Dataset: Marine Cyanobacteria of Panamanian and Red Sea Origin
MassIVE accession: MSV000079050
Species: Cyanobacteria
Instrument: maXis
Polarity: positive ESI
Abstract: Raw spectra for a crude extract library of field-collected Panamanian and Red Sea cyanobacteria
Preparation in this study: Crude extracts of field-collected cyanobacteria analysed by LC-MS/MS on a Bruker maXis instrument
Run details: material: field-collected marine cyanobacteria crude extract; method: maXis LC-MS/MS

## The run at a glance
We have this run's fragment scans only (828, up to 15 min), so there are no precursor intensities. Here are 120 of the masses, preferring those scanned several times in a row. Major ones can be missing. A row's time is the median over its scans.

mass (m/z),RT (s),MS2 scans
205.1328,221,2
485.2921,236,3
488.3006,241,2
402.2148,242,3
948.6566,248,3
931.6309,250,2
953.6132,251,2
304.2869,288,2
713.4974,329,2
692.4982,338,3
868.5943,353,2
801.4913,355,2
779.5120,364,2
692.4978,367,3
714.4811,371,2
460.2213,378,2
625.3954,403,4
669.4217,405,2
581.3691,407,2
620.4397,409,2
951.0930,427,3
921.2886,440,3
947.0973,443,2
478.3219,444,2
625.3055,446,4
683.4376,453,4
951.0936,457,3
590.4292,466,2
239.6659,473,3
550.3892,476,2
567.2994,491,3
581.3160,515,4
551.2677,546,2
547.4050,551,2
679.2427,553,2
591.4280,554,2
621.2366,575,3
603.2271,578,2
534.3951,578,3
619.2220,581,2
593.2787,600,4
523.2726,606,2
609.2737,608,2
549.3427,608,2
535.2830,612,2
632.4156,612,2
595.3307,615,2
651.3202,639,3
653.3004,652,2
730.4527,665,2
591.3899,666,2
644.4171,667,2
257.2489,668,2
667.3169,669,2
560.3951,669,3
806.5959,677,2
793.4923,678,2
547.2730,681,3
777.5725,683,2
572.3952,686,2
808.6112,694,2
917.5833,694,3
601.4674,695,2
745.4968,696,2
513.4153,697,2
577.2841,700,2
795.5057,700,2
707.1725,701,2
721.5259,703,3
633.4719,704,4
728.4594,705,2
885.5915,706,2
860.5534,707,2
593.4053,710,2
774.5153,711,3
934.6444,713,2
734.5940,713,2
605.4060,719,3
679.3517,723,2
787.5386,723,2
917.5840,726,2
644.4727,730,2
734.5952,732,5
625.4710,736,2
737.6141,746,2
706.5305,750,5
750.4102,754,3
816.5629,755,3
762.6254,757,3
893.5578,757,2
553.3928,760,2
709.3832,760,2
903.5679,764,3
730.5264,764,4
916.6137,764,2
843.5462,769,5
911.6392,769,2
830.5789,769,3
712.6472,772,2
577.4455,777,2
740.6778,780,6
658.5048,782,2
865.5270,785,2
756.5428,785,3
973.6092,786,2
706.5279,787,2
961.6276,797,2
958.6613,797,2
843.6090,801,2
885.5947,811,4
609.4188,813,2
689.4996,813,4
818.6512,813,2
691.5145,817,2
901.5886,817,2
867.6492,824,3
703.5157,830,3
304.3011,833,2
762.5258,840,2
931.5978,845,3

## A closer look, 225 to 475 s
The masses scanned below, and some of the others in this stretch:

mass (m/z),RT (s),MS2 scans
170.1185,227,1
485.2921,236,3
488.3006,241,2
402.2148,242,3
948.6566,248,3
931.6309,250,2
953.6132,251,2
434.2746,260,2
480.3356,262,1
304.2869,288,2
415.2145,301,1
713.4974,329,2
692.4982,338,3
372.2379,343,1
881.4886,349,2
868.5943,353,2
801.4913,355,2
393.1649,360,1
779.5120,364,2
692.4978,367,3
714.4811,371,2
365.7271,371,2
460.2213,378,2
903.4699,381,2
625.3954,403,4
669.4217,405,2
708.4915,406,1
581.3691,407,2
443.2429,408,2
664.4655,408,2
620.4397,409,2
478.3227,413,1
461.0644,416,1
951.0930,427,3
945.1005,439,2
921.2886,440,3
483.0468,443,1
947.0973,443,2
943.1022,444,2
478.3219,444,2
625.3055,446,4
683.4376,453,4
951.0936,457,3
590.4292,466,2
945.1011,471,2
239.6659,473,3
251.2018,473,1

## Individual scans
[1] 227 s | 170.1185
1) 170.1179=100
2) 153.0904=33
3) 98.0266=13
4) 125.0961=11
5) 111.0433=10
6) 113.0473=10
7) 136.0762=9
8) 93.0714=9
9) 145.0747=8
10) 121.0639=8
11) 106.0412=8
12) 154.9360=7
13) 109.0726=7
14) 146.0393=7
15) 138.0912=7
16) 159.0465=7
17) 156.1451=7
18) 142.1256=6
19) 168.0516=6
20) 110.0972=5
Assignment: Tentative composition C9H16NO2+. Confidence 0.79.
Peaks: 170.1179 C9H16NO2+ precursor; 153.0904 C9H13O2+ (loss of NH3); 138.0912 C8H12NO+ (loss of CH4O); 136.0762 C8H10NO+; 125.0961 C8H13O+ (loss of CH3NO); 121.0639 C8H9O+; 111.0433 C6H7O2+ (loss of C3H9N); 110.0972 C7H12N+ (loss of C2H4O2); 93.0714 C7H9+ (loss of C2H7NO2)
Ranked candidates for C9H15NO2 [M+H]+: methyl 7-aminospiro[2.4]heptane-2-carboxylate, COC(=O)C1CC12CCCC2N 0.07; methyl (4S,5S)-5-amino-4-methylcyclohexene-1-carboxylate, COC(=O)C1=CCC(C)C(N)C1 0.04; methyl 4-aminobicyclo[4.1.0]heptane-1-carboxylate, COC(=O)C12CCC(N)CC1C2 0.04; COC(=O)C12CCC(N)C1CC2 0.03; none of these 0.82

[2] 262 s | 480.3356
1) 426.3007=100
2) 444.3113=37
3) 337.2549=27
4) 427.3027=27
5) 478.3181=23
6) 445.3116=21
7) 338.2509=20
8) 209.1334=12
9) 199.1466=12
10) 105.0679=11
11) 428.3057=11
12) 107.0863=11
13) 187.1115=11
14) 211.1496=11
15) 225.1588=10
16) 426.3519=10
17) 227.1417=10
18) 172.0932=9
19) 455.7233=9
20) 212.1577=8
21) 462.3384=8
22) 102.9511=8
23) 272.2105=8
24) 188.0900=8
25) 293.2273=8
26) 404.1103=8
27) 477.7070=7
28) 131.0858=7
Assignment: Likely Ala-CA, CC(NC(=O)CCC(C)C1CCC2C3C(O)CC4CC(O)CCC4(C)C3CC(O)C12C)C(=O)O or a close isomer (C27H45NO6, [M+H]+). Confidence 0.74. Class: Steroids and steroid derivatives.
Peaks: 444.3113 C27H42NO4+ (loss of 2 H2O); 426.3007 C27H40NO3+ (loss of 3 H2O); 338.2509 C16H36NO6+; 227.1417 C16H19O+; 211.1496 C16H19+; 209.1334 C16H17+; 199.1466 C15H19+; 188.0900 C8H14NO4+; 187.1115 C13H15O+; 131.0858 C10H11+; 107.0863 C8H11+

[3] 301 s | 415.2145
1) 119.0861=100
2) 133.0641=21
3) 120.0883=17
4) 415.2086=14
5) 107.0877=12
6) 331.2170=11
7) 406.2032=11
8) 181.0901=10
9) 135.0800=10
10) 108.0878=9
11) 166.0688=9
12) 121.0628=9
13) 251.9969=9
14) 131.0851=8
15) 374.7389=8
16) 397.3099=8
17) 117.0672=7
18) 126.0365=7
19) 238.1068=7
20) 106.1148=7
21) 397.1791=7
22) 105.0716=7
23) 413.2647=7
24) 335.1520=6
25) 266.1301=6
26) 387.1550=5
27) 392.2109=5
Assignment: Tentative composition C24H31O6+. Confidence 0.71.
Peaks: 415.2086 C24H31O6+ precursor; 335.1520 C18H23O6+ (loss of C6H8); 135.0800 C9H11O+; 133.0641 C9H9O+; 131.0851 C10H11+; 119.0861 C9H11+; 105.0716 C8H9+

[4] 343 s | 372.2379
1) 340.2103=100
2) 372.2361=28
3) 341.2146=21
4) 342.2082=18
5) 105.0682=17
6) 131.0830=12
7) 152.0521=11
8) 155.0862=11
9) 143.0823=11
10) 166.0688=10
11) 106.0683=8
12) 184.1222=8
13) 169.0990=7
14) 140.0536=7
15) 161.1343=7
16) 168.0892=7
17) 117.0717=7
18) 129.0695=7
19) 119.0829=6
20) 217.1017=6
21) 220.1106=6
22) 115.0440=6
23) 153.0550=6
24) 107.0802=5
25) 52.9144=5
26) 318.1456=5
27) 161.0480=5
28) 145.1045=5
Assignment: Tentative composition C23H34NOS+. Confidence 0.70.
Peaks: 372.2361 C23H34NOS+ precursor; 340.2103 C22H30NS+ (loss of CH4O); 166.0688 C9H12NS+; 155.0862 C12H11+; 152.0521 C8H10NS+; 145.1045 C8H17S+; 140.0536 C7H10NS+; 129.0695 C10H9+; 106.0683 C4H12NS+; 105.0682 C8H9+
Ranked candidates for C23H33NOS [M+H]+: C=CCC(CCC(C)=CC=CCCC=Cc1csc(C2CC2C)n1)OC 0.48; none of these 0.52

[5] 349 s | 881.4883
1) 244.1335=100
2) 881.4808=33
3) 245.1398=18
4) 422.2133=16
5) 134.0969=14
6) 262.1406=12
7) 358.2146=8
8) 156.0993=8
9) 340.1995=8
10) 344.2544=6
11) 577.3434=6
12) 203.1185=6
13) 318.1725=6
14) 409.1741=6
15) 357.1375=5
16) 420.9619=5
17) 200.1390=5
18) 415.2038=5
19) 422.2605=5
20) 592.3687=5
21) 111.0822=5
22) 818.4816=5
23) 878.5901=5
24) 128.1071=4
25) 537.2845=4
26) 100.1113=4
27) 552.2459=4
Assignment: [M+H]+ of C46H68N6O9S; a weak lead is Carriebowmide, CCCC1NC(=O)C(C)NC(=O)C(CC(C)C)N(C)C(=O)C(Cc2ccccc2)NC(=O)C(CC[S+](C)[O-])NC(=O)C(Cc2ccccc2)N(C)C(=O)C(C(C)C)OC(=O)C1C or something close to it. Confidence 0.51. Class: Peptidomimetics.
Peaks: 881.4808 C46H69N6O9S+ precursor; 262.1406 C10H20N3O5+; 244.1335 C15H18NO2+; 203.1185 C12H15N2O+; 200.1390 C9H18N3O2+; 134.0969 C9H12N+; 128.1071 C7H14NO+; 111.0822 C7H11O+; 100.1113 C6H14N+
Ranked candidates for C46H68N6O9S [M+H]+: Carriebowmide, CCCC1NC(=O)C(C)NC(=O)C(CC(C)C)N(C)C(=O)C(Cc2ccccc2)NC(=O)C(CC[S+](C)[O-])NC(=O)C(Cc2ccccc2)N(C)C(=O)C(C(C)C)OC(=O)C1C 0.41; none of these 0.59

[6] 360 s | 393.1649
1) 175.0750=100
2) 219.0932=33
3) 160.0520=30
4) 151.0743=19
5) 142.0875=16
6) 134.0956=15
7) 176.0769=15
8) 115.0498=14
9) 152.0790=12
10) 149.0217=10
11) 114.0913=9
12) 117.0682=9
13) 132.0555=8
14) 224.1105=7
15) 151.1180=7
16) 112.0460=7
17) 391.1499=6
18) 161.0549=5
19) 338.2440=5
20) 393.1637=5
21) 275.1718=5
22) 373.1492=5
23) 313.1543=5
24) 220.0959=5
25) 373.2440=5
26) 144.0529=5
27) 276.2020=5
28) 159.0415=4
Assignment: Tentative composition C23H25N2O2S+. Confidence 0.53.
Peaks: 393.1637 C23H25N2O2S+ precursor; 224.1105 C12H18NOS+; 175.0750 C11H11O2+; 151.0743 C9H11O2+; 142.0875 C7H12NO2+; 134.0956 C9H12N+; 117.0682 C9H9+; 115.0498 C4H7N2O2+; 114.0913 C6H12NO+

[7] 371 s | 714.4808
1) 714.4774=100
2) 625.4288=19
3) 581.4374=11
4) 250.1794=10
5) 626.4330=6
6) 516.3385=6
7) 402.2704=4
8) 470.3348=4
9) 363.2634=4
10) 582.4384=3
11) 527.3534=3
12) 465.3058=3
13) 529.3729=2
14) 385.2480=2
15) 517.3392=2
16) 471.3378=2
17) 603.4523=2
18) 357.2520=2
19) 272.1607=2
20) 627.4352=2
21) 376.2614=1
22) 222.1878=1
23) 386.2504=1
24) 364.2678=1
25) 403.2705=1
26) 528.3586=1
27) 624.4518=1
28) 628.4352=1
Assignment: Tentative composition C37H65N5NaO7+. This ion alone may not settle the call. Confidence 0.70.
Peaks: 714.4774 C37H65N5NaO7+ precursor; 222.1878 C14H24NO+

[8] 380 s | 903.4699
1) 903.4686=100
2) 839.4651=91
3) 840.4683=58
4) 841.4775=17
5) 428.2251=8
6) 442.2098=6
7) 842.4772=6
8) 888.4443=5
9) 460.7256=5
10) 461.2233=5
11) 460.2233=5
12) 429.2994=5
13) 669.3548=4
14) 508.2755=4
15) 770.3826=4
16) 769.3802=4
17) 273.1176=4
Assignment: C46H68N6NaO9S+; most likely C46H68N6O9S as [M+Na]+. No structure assigned. Confidence 0.73.
Ranked candidates for C46H68N6O9S [M+Na]+: Carriebowmide, CCCC1NC(=O)C(C)NC(=O)C(CC(C)C)N(C)C(=O)C(Cc2ccccc2)NC(=O)C(CC[S+](C)[O-])NC(=O)C(Cc2ccccc2)N(C)C(=O)C(C(C)C)OC(=O)C1C 0.37; none of these 0.63

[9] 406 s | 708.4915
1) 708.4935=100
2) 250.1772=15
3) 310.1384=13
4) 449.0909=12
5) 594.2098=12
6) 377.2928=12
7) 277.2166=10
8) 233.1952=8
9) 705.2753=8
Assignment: Ion formula C36H70NO12+; adduct and structure open. A better scan would help confirm this. Confidence 0.92.
Peaks: 708.4935 C36H70NO12+ precursor; 277.2166 C18H29O2+

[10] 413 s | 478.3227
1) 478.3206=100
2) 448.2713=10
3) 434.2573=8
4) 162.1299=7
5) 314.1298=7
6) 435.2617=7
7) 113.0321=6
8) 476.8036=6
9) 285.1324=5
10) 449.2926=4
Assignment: [M+H]+ of C33H39N3; best candidate, uncertain: CCN=C1C=CC(=C(c2ccc(N(CC)CC)cc2)c2ccc(N(CC)CC)cc2)c2ccccc21.

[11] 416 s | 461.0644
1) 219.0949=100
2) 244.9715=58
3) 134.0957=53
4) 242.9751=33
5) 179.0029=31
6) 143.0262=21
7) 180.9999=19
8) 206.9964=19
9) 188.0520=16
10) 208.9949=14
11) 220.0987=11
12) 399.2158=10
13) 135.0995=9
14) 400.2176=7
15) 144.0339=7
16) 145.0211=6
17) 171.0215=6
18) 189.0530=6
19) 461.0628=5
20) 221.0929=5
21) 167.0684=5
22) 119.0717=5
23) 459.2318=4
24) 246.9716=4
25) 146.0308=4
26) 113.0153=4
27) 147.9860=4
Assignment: [M+H]+ of C20H23Cl3N2O2S, probably Barbamide, COC(=CC(=O)N(C)C(Cc1ccccc1)c1nccs1)CC(C)C(Cl)(Cl)Cl. Confidence 0.74.
Peaks: 461.0628 C20H24Cl3N2O2S+ precursor; 244.9715 C9H7Cl2N2S+; 188.0520 C11H10NS+ (*C(Cc1ccccc1)c1nccs1); 134.0957 C9H12N+
Ranked candidates for C20H23Cl3N2O2S [M+H]+: Barbamide, COC(=CC(=O)N(C)C(Cc1ccccc1)c1nccs1)CC(C)C(Cl)(Cl)Cl 0.74; none of these 0.26

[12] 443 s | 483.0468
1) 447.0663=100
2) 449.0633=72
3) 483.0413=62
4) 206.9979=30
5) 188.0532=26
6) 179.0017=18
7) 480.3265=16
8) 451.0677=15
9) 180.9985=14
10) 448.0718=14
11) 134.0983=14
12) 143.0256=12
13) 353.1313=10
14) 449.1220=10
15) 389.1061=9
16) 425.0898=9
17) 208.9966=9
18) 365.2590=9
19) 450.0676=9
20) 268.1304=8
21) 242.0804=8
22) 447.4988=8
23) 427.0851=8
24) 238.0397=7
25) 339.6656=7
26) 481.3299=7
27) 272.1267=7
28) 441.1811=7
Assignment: [M+Na]+ of C20H23Cl3N2O2S; best candidate, uncertain: Barbamide, COC(=CC(=O)N(C)C(Cc1ccccc1)c1nccs1)CC(C)C(Cl)(Cl)Cl. Confidence 0.59.
Peaks: 483.0413 C20H23Cl3N2NaO2S+ precursor; 447.0663 C20H22Cl2N2NaO2S+ (loss of HCl); 425.0898 C20H23Cl2N2O2S+ (loss of ClNa); 353.1313 C20H23ClNaO2+; 208.9966 C8H11Cl2S+; 188.0532 C11H10NS+
Ranked candidates for C20H23Cl3N2O2S [M+Na]+: Barbamide, COC(=CC(=O)N(C)C(Cc1ccccc1)c1nccs1)CC(C)C(Cl)(Cl)Cl 0.59; none of these 0.41

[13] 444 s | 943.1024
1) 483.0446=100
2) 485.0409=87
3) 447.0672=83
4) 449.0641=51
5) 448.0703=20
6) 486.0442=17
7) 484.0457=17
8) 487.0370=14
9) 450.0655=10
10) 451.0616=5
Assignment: Elutes with scan 12, and the two masses fit one molecule, C20H23Cl3N2O2S, as [M+Na]+ there and [2M+Na]+ here. The ion is then C40H46Cl6N4NaO4S2+.

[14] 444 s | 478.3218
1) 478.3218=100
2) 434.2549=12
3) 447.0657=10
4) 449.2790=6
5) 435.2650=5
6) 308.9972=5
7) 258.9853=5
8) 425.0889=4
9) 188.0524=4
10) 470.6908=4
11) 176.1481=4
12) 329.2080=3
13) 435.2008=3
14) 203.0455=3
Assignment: [M+H]+ of C33H39N3; best candidate, uncertain: CCN=C1C=CC(=C(c2ccc(N(CC)CC)cc2)c2ccc(N(CC)CC)cc2)c2ccccc21.

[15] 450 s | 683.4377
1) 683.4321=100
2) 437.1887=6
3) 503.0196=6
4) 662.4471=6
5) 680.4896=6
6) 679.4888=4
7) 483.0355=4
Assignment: Tentative composition C35H64NaO11+. This ion alone may not settle the call.

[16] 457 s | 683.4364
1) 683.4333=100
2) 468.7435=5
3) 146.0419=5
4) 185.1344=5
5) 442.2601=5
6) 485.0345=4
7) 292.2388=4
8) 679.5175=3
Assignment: Tentative composition C35H64NaO11+. This ion alone may not settle the call.

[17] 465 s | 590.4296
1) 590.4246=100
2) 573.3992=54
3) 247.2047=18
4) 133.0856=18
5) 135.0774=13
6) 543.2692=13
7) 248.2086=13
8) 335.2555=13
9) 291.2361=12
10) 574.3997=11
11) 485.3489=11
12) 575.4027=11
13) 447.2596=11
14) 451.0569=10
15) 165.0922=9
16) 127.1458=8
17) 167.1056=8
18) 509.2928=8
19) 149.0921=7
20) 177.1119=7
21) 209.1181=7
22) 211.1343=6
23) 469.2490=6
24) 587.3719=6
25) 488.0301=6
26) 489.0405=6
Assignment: [M+NH4]+ of C31H56O9; best candidate, uncertain: CCCCCCCCCc1ccc(OCCOCCOCCOCCOCCOCCOCCOCCO)cc1. A better scan would help confirm this. Confidence 0.60.
Peaks: 590.4246 C31H60NO9+ precursor; 573.3992 C31H57O9+ (loss of NH3); 485.3489 C27H49O7+; 447.2596 C22H39O9+; 247.2047 C17H27O+; 211.1343 C12H19O3+; 209.1181 C12H17O3+; 167.1056 C10H15O2+; 165.0922 C10H13O2+
Ranked candidates for C31H56O9 [M+NH4]+: CCCCCCCCCc1ccc(OCCOCCOCCOCCOCCOCCOCCOCCO)cc1 0.60; none of these 0.40

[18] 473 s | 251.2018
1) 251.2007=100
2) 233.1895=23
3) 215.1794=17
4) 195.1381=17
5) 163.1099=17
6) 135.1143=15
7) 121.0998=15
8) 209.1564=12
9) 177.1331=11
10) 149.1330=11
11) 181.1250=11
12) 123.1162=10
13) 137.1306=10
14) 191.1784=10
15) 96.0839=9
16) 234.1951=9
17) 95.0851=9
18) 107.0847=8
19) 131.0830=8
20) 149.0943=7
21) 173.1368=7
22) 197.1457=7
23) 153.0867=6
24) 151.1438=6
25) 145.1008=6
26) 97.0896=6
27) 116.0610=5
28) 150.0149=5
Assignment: Ion formula C16H27O2+; adduct and structure open. Confidence 0.98.
Peaks: 251.2007 C16H27O2+ precursor; 233.1895 C16H25O+ (loss of H2O); 215.1794 C16H23+ (loss of 2 H2O); 195.1381 C12H19O2+ (loss of C4H8); 191.1784 C14H23+ (loss of C2H4O2); 163.1099 C11H15O+ (loss of C5H12O); 149.1330 C11H17+; 149.0943 C10H13O+; 123.1162 C9H15+; 121.0998 C9H13+; 107.0847 C8H11+; 95.0851 C7H11+

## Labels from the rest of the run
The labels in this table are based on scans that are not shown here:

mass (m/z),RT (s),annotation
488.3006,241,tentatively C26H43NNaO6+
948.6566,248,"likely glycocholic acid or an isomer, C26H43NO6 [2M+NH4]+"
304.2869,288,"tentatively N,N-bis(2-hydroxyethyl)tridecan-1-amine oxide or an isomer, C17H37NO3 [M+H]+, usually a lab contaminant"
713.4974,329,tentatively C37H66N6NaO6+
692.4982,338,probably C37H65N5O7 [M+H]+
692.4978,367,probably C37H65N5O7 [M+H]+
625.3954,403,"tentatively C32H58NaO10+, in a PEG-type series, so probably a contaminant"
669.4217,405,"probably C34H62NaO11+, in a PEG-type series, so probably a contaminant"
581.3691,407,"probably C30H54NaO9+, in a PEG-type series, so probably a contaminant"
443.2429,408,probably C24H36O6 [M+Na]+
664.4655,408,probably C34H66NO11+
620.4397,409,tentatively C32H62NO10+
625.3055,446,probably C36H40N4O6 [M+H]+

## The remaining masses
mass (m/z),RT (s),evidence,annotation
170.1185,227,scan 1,tentatively C9H16NO2+
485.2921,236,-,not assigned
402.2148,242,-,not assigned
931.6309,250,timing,probably [2M+H]+ of the molecule that gives 948.6566 (likely glycocholic acid or an isomer)
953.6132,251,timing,probably [2M+Na]+ of the molecule that gives 948.6566 (likely glycocholic acid or an isomer)
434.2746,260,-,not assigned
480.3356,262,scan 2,"likely Ala-CA or an isomer, C27H45NO6 [M+H]+"
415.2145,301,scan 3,tentatively C24H31O6+
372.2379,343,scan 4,tentatively C23H34NOS+
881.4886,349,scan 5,"tentatively Carriebowmide or an isomer, C46H68N6O9S [M+H]+"
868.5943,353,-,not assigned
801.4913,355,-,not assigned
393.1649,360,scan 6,tentatively C23H25N2O2S+
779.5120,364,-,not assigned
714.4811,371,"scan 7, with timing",probably [M+Na]+ of the molecule that gives 692.4978 (C37H65N5O7)
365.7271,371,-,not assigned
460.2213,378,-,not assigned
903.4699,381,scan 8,probably C46H68N6O9S [M+Na]+
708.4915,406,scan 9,probably C36H70NO12+
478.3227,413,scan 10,"tentatively CCN=C1C=CC(=C(c2ccc(N(CC)CC)cc2)c2ccc(N(CC)CC)cc2)c2ccccc21, C33H39N3 [M+H]+, usually a lab contaminant"
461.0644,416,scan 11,"likely Barbamide, C20H23Cl3N2O2S [M+H]+"
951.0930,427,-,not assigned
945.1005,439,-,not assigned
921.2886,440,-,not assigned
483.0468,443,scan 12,"tentatively Barbamide, C20H23Cl3N2O2S [M+Na]+"
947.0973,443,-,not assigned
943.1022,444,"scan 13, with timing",probably [2M+Na]+ of the molecule that gives 483.0468 (tentatively Barbamide)
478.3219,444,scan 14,"tentatively CCN=C1C=CC(=C(c2ccc(N(CC)CC)cc2)c2ccc(N(CC)CC)cc2)c2ccccc21, C33H39N3 [M+H]+, usually a lab contaminant"
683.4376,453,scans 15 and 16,tentatively C35H64NaO11+
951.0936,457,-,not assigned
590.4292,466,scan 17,"tentatively CCCCCCCCCc1ccc(OCCOCCOCCOCCOCCOCCOCCOCCO)cc1, C31H56O9 [M+NH4]+, usually a lab contaminant"
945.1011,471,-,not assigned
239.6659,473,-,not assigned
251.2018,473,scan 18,C16H27O2+

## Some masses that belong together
- At 248 s, 3 masses probably come from one molecule, likely glycocholic acid or an isomer (C26H43NO6): 948.6566 [2M+NH4]+, 931.6309 [2M+H]+ and 953.6132 [2M+Na]+.
- At 367 s, 2 masses probably come from one molecule, C37H65N5O7: 692.4978 [M+H]+ and 714.4811 [M+Na]+.
- At 443 s, 2 masses probably come from one molecule, tentatively Barbamide (C20H23Cl3N2O2S): 483.0468 [M+Na]+ and 943.1022 [2M+Na]+.